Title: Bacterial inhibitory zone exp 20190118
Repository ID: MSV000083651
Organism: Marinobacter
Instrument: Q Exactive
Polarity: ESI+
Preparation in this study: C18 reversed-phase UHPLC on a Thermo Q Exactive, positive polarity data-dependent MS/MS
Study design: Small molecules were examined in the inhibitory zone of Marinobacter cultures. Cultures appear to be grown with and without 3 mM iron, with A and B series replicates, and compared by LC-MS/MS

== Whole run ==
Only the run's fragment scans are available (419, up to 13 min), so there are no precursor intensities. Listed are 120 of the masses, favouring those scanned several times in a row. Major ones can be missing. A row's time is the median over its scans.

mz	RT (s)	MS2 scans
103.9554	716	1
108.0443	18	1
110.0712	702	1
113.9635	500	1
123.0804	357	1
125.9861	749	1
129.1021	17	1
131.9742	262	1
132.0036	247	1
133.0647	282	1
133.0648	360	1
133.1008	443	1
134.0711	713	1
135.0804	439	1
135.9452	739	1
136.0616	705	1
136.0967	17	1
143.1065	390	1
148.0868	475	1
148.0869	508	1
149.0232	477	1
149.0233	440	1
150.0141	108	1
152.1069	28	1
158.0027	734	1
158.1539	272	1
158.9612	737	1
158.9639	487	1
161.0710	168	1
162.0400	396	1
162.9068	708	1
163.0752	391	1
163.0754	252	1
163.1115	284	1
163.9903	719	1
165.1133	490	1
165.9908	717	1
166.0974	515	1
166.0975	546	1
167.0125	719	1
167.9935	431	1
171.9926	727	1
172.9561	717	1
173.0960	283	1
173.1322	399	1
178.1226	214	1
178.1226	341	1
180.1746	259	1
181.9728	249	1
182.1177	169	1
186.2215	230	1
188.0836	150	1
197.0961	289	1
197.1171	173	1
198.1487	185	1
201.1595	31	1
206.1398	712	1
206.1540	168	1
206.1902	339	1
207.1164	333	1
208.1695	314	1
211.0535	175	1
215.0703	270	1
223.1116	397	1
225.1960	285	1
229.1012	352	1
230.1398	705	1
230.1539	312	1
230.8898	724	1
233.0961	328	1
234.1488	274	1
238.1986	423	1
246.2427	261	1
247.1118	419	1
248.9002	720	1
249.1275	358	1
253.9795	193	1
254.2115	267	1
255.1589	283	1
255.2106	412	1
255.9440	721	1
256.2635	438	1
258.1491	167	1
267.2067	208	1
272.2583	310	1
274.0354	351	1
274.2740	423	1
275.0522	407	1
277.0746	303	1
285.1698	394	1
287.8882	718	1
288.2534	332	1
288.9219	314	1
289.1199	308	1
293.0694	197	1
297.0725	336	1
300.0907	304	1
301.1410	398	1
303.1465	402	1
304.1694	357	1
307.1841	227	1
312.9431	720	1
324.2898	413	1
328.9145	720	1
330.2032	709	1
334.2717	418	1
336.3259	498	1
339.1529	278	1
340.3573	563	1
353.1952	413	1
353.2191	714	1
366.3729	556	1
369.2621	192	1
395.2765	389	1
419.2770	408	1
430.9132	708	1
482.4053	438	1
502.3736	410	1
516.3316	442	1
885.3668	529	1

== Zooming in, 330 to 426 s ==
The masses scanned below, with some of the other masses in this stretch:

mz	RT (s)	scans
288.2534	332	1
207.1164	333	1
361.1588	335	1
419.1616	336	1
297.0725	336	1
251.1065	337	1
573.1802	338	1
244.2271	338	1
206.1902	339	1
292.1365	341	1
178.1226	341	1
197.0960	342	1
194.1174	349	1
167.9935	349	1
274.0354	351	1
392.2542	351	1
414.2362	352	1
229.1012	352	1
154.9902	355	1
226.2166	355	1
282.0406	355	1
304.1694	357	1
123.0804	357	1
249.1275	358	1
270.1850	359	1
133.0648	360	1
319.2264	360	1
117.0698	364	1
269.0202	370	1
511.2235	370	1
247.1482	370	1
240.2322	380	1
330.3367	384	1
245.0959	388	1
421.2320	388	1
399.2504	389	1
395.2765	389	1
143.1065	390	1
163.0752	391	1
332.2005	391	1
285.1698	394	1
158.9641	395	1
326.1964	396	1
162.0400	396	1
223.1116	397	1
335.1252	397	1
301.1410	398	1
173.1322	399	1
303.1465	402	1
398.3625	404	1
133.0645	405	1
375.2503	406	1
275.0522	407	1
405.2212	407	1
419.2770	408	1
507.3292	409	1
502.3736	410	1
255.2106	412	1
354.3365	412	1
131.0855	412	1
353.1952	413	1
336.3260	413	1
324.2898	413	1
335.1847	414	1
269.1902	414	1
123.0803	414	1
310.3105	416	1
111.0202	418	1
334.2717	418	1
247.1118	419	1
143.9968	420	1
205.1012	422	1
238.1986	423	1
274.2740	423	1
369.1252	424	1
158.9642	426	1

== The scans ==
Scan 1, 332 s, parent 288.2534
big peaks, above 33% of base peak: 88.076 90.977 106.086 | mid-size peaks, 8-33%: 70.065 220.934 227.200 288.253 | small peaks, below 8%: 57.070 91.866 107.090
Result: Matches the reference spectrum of Lauryl diethanolamide. Formula C16H33NO3, ion [M+H]+, structure CCCCCCCCCCCC(=O)N(CCO)CCO. Chain isomers are possible.
Assigned peaks:
- 288.253 C16H34NO3+ (precursor)
- 227.200 C14H27O2+
- 106.086 C4H12NO2+
- 88.076 C4H10NO+
- 70.065 C4H8N+
- 57.070 C4H9+

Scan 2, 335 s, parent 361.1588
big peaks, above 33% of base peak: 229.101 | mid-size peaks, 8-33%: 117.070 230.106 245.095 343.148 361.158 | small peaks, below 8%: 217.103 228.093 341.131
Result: Likely formula C27H20O ([M+H]+, ion C27H21O+). Confidence 0.79.
Assigned peaks:
- 361.158 C27H21O+ (precursor)
- 343.148 C27H19+
- 245.095 C18H13O+
- 229.101 C18H13+
- 117.070 C9H9+

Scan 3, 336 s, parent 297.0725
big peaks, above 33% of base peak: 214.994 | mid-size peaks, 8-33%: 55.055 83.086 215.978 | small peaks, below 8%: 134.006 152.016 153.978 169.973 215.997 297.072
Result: [M+H]+ of C13H16N2O2S2; best candidate, uncertain: N-cyclohexyl-1,3-benzothiazole-2-sulfonamide, O=S(=O)(NC1CCCCC1)c1nc2ccccc2s1. Confidence 0.58. Likely class: Benzothiazoles.
Chance of each structure for C13H16N2O2S2 [M+H]+:
- N-cyclohexyl-1,3-benzothiazole-2-sulfonamide, O=S(=O)(NC1CCCCC1)c1nc2ccccc2s1 (0.58)
- not listed (0.42)
Assigned peaks:
- 297.072 C13H17N2O2S2+ (precursor)
- 214.994 C7H7N2O2S2+
- 169.973 C6H4NOS2+
- 83.086 C6H11+
- 55.055 C4H7+

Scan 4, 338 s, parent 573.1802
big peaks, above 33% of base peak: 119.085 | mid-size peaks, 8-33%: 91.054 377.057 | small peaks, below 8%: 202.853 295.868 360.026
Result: Fragments with one fitting formula: 119.085 C9H11+, 91.054 C7H7+. Often a marker: 91.054 (benzyl or tropylium); isomers are possible.

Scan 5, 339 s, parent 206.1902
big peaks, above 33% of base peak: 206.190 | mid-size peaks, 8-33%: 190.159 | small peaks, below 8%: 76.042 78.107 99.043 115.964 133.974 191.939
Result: Likely formula C14H23N ([M+H]+, ion C14H24N+).

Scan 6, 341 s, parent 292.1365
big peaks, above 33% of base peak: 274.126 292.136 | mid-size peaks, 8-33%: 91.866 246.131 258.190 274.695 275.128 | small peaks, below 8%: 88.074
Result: Likely formula C16H21NO2S ([M+H]+, ion C16H22NO2S+). Confidence 0.81.
Assigned peaks:
- 292.136 C16H22NO2S+ (precursor)
- 274.126 C16H20NOS+
- 246.131 C15H20NS+

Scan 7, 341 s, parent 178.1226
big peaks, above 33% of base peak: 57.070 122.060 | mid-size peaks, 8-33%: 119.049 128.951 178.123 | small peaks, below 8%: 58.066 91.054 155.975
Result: Likely formula C11H15NO ([M+H]+, ion C11H16NO+). Confidence 0.96.
Chance of each structure for C11H15NO [M+H]+:
- n-tert-butyl-alpha-phenylnitrone, CC(C)(C)[N+]([O-])=Cc1ccccc1 (0.49)
- N-butyl-1-phenylmethanimine oxide, CCCC[N+]([O-])=Cc1ccccc1 (0.06)
- not listed (0.45)
Assigned peaks:
- 178.123 C11H16NO+ (precursor)
- 122.060 C7H8NO+
- 119.049 C8H7O+
- 91.054 C7H7+
- 58.066 C3H8N+
- 57.070 C4H9+

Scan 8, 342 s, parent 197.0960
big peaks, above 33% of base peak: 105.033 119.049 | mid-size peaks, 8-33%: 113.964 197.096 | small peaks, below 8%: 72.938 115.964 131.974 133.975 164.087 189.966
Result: Likely formula C14H12O ([M+H]+, ion C14H13O+). Confidence 0.92. Likely class: Benzene and substituted derivatives. This scan alone may not settle the call.
Chance of each structure for C14H12O [M+H]+:
- 4-Methylbenzophenone, Cc1ccc(C(=O)c2ccccc2)cc1 (0.45)
- (3-methylphenyl)-phenylmethanone, Cc1cccc(C(=O)c2ccccc2)c1 (0.04)
- (6-methylidenecyclohexa-2,4-dien-1-ylidene)-phenylmethanol, C=c1ccccc1=C(O)c1ccccc1 (0.03)
- not listed (0.48)
Assigned peaks:
- 197.096 C14H13O+ (precursor)
- 119.049 C8H7O+
- 105.033 C7H5O+

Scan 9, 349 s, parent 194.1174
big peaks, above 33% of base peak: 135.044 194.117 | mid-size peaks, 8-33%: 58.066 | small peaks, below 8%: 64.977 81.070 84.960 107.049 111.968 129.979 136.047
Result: [M]+ of C11H16NO2; best candidate, uncertain: (4-carboxyphenyl)methyl-trimethylazanium, C[N+](C)(C)Cc1ccc(C(=O)O)cc1. Confidence 0.58.
Chance of each structure for C11H16NO2 [M]+:
- (4-carboxyphenyl)methyl-trimethylazanium, C[N+](C)(C)Cc1ccc(C(=O)O)cc1 (0.58)
- (3-carboxyphenyl)methyl-trimethylazanium, C[N+](C)(C)Cc1cccc(C(=O)O)c1 (0.06)
- not listed (0.36)
Assigned peaks:
- 194.117 C11H16NO2+ (precursor)
- 135.044 C8H7O2+
- 107.049 C7H7O+
- 58.066 C3H8N+

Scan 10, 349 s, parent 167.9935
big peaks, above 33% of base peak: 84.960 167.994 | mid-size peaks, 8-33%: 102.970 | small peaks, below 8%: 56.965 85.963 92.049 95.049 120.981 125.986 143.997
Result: Likely inorganic or metal-containing ion. Confidence 0.80.

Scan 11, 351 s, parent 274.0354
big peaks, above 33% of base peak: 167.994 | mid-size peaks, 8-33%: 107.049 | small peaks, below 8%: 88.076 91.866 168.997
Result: Likely formula C14H11NOS2 ([M+H]+, ion C14H12NOS2+). Confidence 0.86.
Assigned peaks:
- 167.994 C7H6NS2+
- 107.049 C7H7O+

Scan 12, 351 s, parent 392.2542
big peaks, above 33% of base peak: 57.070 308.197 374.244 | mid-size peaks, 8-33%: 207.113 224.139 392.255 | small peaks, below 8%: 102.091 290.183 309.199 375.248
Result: Likely formula C21H33N3O4 ([M+H]+, ion C21H34N3O4+). Confidence 0.75.
Chance of each structure for C21H33N3O4 [M+H]+:
- CC(C)(C)C(=O)Nc1cc(NC(=O)C(C)(C)C)c(O)c(NC(=O)C(C)(C)C)c1 (in silico) (0.19)
- not listed (0.81)
Assigned peaks:
- 392.255 C21H34N3O4+ (precursor)
- 374.244 C21H32N3O3+
- 308.197 C16H26N3O3+
- 224.139 C11H18N3O2+
- 207.113 C11H15N2O2+
- 57.070 C4H9+

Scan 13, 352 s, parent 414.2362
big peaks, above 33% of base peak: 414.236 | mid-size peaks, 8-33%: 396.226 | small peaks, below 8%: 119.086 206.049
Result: Comes out with scan 12, and together they fit one molecule, C21H33N3O4, as [M+H]+ there and [M+Na]+ here. So this ion is probably C21H33N3NaO4+.
Assigned peaks:
- 414.236 C21H33N3NaO4+ (precursor)
- 396.226 C21H31N3NaO3+
- 119.086 C9H11+

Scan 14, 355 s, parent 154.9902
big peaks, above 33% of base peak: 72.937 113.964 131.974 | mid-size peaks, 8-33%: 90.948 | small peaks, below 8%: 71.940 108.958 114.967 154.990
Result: Likely inorganic or metal-containing ion. Confidence 0.80.

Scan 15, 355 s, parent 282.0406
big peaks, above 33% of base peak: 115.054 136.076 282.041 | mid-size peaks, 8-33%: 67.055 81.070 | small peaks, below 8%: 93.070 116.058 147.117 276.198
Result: Fragments with one fitting formula: 81.070 C6H9+, 67.055 C5H7+. Candidate ion formulas, none certain: C10H13NNaO5S+ 0.20.

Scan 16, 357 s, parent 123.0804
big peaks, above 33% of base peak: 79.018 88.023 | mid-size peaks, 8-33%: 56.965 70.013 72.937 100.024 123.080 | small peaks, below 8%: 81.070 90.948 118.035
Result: Likely formula C8H10O ([M+H]+, ion C8H11O+).

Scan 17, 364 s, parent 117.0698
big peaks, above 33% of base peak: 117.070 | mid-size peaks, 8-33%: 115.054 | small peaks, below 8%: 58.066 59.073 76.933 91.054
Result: Ion formula C9H9+; adduct and structure open.

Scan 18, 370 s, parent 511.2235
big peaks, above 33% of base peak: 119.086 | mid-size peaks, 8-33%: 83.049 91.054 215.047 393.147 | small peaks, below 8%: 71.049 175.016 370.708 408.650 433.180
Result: Ion formula probably C29H36O6P+. Confidence 0.78.
Chance of each structure for C29H35O6P [M+H]+:
- CC(C)(c1ccccc1)c1ccc(OP2(=O)OCC(CO)(CO)CO2)c(C(C)(C)c2ccccc2)c1 (in silico) (0.10)
- not listed (0.90)
Assigned peaks:
- 393.147 C20H26O6P+
- 215.047 C9H12O4P+
- 175.016 C6H8O4P+
- 119.086 C9H11+
- 91.054 C7H7+
- 83.049 C5H7O+
- 71.049 C4H7O+

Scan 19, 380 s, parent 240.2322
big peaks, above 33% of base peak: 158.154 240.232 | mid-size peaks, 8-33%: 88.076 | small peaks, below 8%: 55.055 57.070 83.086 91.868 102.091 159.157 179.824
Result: Ion formula C15H30NO+; adduct and structure open. Confidence 1.00.
Assigned peaks:
- 240.232 C15H30NO+ (precursor)
- 158.154 C9H20NO+
- 88.076 C4H10NO+
- 83.086 C6H11+

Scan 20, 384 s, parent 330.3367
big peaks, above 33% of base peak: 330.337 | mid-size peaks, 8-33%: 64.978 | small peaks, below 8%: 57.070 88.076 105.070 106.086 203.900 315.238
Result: Ion formula probably C20H44NO2+.

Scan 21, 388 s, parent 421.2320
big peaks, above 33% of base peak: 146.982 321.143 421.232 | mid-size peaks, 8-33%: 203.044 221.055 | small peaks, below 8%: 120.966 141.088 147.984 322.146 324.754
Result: Likely formula C18H39O7P ([M+Na]+, ion C18H39NaO7P+). Confidence 1.00.
Chance of each structure for C18H39O7P [M+Na]+:
- Tri(butoxyethyl)phosphate, CCCCOCCOP(=O)(OCCOCCCC)OCCOCCCC (0.17)
- not listed (0.83)
Assigned peaks:
- 421.232 C18H39NaO7P+ (precursor)
- 321.143 C12H27NaO6P+
- 221.055 C6H15NaO5P+
- 203.044 C6H13NaO4P+
- 146.982 C2H5NaO4P+
- 141.088 C6H14NaO2+

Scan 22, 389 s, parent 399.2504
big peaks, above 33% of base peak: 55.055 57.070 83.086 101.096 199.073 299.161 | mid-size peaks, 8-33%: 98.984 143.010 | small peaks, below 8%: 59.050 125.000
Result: Appears at about the same time as scan 21, and together they fit one molecule, C18H39O7P, as [M+Na]+ there and [M+H]+ here. C18H39O7P, seen as [M+H]+; assigned to Tri(butoxyethyl)phosphate, CCCCOCCOP(=O)(OCCOCCCC)OCCOCCCC. Confidence 0.97.
Chance of each structure for C18H39O7P [M+H]+:
- Tri(butoxyethyl)phosphate, CCCCOCCOP(=O)(OCCOCCCC)OCCOCCCC (0.97)
- not listed (0.03)
Assigned peaks:
- 299.161 C12H28O6P+
- 199.073 C6H16O5P+
- 143.010 C2H8O5P+
- 125.000 C2H6O4P+
- 101.096 C6H13O+
- 98.984 H4O4P+
- 83.086 C6H11+
- 59.050 C3H7O+
- 57.070 C4H9+
- 55.055 C4H7+

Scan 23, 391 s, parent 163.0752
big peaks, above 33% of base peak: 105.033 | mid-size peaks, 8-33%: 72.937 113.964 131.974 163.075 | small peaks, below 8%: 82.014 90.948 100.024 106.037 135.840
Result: Ion formula C10H11O2+; adduct and structure open. Confidence 0.92.
Assigned peaks:
- 163.075 C10H11O2+ (precursor)
- 105.033 C7H5O+

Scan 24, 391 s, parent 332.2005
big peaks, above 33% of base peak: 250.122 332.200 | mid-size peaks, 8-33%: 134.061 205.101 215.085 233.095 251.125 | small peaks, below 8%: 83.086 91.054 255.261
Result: Ion formula C23H26NO+; adduct and structure open. Confidence 0.99.
Assigned peaks:
- 332.200 C23H26NO+ (precursor)
- 250.122 C17H16NO+
- 233.095 C17H13O+
- 215.085 C17H11+
- 205.101 C16H13+
- 134.061 C8H8NO+
- 91.054 C7H7+
- 83.086 C6H11+

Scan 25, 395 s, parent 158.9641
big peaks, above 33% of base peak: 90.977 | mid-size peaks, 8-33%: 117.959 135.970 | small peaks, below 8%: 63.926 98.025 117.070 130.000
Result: Likely salt cluster ion. Confidence 0.80.

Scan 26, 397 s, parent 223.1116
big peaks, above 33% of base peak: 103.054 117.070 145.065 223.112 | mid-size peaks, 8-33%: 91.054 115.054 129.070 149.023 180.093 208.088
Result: Ion formula C16H15O+; adduct and structure open. Confidence 0.99.
Assigned peaks:
- 223.112 C16H15O+ (precursor)
- 208.088 C15H12O+•
- 180.093 C14H12+•
- 145.065 C10H9O+
- 129.070 C10H9+
- 117.070 C9H9+
- 115.054 C9H7+
- 103.054 C8H7+
- 91.054 C7H7+

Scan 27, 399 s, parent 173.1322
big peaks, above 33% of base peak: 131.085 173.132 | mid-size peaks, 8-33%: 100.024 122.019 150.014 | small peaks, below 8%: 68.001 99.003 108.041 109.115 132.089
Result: Ion formula C13H17+; adduct and structure open. May be an in-source fragment. Confidence 0.93.
Assigned peaks:
- 173.132 C13H17+ (precursor)
- 131.085 C10H11+

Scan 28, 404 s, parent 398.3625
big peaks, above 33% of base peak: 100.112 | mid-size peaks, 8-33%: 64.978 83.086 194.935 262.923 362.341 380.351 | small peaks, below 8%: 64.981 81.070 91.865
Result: Ion formula C24H48NO3+; adduct and structure open. Confidence 0.99.
Assigned peaks:
- 380.351 C24H46NO2+
- 362.341 C24H44NO+
- 100.112 C6H14N+
- 83.086 C6H11+
- 81.070 C6H9+

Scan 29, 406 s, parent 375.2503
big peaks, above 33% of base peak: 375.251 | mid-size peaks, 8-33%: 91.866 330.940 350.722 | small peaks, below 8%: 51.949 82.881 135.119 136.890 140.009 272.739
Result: Ion formula probably C21H36NaO4+. Another ion of the same compound would help confirm this.

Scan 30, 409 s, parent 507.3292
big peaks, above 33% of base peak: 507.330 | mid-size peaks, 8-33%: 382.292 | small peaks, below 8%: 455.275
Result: Ion formula C27H48NaO7+; adduct and structure open. Another ion of the same compound would help confirm this.

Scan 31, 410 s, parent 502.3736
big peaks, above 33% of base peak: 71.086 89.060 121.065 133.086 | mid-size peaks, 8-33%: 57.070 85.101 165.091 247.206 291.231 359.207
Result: Ion formula C27H52NO7+; adduct and structure open. Confidence 1.00.
Assigned peaks:
- 359.207 C18H31O7+
- 247.206 C17H27O+
- 165.091 C10H13O2+
- 121.065 C8H9O+
- 85.101 C6H13+
- 71.086 C5H11+
- 57.070 C4H9+

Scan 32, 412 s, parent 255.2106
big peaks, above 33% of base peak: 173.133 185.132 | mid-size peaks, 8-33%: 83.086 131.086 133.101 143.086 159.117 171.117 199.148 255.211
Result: Ion formula C19H27+; adduct and structure open. Confidence 1.00.
Chance of each structure:
- 18-Norabieta-8,11,13-trien-4-ol, CC(C)c1ccc2c(c1)CCC1C(C)(O)CCCC21C as [M+H-H2O]+ (0.38)
- C=C1CCCC2(C)c3ccc(C(C)C)cc3CCC12 as [M+H]+ (0.17)
- CC1=CCC2(C)c3ccc(C(C)C)cc3CCC2C1 as [M+H]+ (0.04)
- not listed (0.41)
Assigned peaks:
- 255.211 C19H27+ (precursor)
- 199.148 C15H19+
- 185.132 C14H17+
- 173.133 C13H17+
- 171.117 C13H15+
- 159.117 C12H15+
- 143.086 C11H11+
- 133.101 C10H13+
- 131.086 C10H11+
- 83.086 C6H11+

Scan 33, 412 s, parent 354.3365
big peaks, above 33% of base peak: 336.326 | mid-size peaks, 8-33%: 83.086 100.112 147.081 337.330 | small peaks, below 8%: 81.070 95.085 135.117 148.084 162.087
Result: Ion formula C22H44NO2+; adduct and structure open. Confidence 0.99.
Chance of each structure for C22H43NO2 [M+H]+:
- O=C(CCCCCCCCCCCCCCCO)NC1CCCCC1 (in silico) (0.09)
- 12-hydroxy-1-pyrrolidin-1-yloctadecan-1-one, CCCCCCC(O)CCCCCCCCCCC(=O)N1CCCC1 (0.03)
- not listed (0.88)
Assigned peaks:
- 336.326 C22H42NO+
- 135.117 C10H15+
- 100.112 C6H14N+
- 95.085 C7H11+
- 83.086 C6H11+
- 81.070 C6H9+

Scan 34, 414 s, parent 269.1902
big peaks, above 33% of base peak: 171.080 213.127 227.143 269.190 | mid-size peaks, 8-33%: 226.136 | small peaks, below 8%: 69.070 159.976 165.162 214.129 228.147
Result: Ion formula C19H25O+; adduct and structure open. Confidence 1.00.
Assigned peaks:
- 269.190 C19H25O+ (precursor)
- 227.143 C16H19O+
- 213.127 C15H17O+
- 171.080 C12H11O+
- 69.070 C5H9+

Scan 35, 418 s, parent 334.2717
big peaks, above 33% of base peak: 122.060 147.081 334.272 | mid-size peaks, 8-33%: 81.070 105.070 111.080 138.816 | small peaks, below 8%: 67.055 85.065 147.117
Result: Fragments with one fitting formula: 122.060 C7H8NO+, 111.080 C7H11O+, 105.070 C8H9+, 85.065 C5H9O+, 81.070 C6H9+, 67.055 C5H7+.

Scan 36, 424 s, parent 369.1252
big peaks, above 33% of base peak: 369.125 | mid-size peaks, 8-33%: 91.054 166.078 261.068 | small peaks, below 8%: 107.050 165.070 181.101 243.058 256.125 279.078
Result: Likely formula C21H21O4P ([M+H]+, ion C21H22O4P+). Confidence 0.98. Likely class: Organic phosphoric acids and derivatives.
Assigned peaks:
- 369.125 C21H22O4P+ (precursor)
- 279.078 C14H16O4P+
- 261.068 C14H14O3P+
- 256.125 C20H16+•
- 181.101 C14H13+
- 166.078 C13H10+•
- 165.070 C13H9+
- 107.050 C7H7O+
- 91.054 C7H7+

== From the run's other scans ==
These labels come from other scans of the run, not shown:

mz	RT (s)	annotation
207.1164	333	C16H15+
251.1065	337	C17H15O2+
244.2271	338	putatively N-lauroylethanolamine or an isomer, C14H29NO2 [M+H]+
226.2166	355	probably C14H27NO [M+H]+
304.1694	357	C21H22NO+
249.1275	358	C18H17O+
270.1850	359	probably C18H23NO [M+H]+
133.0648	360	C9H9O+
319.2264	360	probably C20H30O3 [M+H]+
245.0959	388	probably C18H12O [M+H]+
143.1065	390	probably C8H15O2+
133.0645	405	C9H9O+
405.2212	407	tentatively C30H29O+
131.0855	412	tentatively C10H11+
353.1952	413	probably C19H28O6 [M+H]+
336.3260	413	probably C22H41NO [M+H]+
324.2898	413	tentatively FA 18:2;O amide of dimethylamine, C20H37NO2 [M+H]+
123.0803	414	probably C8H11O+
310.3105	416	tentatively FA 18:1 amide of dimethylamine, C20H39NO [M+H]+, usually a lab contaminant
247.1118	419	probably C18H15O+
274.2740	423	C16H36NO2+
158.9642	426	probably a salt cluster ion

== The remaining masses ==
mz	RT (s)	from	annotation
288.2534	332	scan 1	putatively Lauryl diethanolamide or an isomer, C16H33NO3 [M+H]+, usually a lab contaminant
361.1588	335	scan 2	probably C27H20O [M+H]+
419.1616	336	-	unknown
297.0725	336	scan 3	tentatively N-cyclohexyl-1,3-benzothiazole-2-sulfonamide, C13H16N2O2S2 [M+H]+, usually a lab contaminant
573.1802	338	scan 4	unknown
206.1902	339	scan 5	probably C14H23N [M+H]+
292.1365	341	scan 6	probably C16H21NO2S [M+H]+
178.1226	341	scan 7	probably C11H15NO [M+H]+
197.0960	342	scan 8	probably C14H12O [M+H]+
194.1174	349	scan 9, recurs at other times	tentatively (4-carboxyphenyl)methyl-trimethylazanium, C11H16NO2 [M]+, usually a lab contaminant (perhaps background, or a peak's tail)
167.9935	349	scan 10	probably an inorganic or metal-containing ion
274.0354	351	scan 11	probably C14H11NOS2 [M+H]+
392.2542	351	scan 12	probably C21H33N3O4 [M+H]+
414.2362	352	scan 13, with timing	probably [M+Na]+ of the molecule that gives 392.2542 (C21H33N3O4)
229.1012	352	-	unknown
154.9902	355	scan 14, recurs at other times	probably an inorganic or metal-containing ion (perhaps background, or a peak's tail)
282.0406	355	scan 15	unknown
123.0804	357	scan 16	probably C8H10O [M+H]+
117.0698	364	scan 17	probably C9H9+
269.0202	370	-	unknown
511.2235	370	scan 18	tentatively C29H36O6P+
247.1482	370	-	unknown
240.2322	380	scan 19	C15H30NO+
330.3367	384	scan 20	tentatively C20H44NO2+
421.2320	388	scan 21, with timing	probably [M+Na]+ of the molecule that gives 399.2504 (Tri(butoxyethyl)phosphate), usually a lab contaminant
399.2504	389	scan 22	Tri(butoxyethyl)phosphate, C18H39O7P [M+H]+, usually a lab contaminant
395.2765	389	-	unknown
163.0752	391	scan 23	C10H11O2+
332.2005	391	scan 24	C23H26NO+
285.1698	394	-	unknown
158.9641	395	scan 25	probably a salt cluster ion
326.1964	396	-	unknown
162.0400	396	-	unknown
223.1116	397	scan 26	C16H15O+
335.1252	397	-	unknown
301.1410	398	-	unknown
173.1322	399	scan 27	probably C13H17+
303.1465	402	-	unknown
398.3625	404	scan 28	C24H48NO3+
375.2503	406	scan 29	tentatively C21H36NaO4+
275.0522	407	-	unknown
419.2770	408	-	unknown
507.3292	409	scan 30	probably C27H48NaO7+
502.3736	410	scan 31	C27H52NO7+
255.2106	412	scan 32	C19H27+
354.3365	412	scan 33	C22H44NO2+
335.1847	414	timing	probably [M+H-H2O]+ of the molecule that gives 353.1952 (C19H28O6)
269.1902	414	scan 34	C19H25O+
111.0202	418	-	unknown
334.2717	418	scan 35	unknown
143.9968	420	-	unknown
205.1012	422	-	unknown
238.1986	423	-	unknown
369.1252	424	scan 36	probably C21H21O4P [M+H]+

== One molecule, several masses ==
- At 351 s, 2 masses probably come from one molecule, C21H33N3O4: 392.2542 [M+H]+ and 414.2362 [M+Na]+.
- At 389 s, 2 masses probably come from one molecule, Tri(butoxyethyl)phosphate (C18H39O7P), usually a lab contaminant: 399.2504 [M+H]+ and 421.2320 [M+Na]+.
- At 413 s, 2 masses probably come from one molecule, C19H28O6: 353.1952 [M+H]+ and 335.1847 [M+H-H2O]+.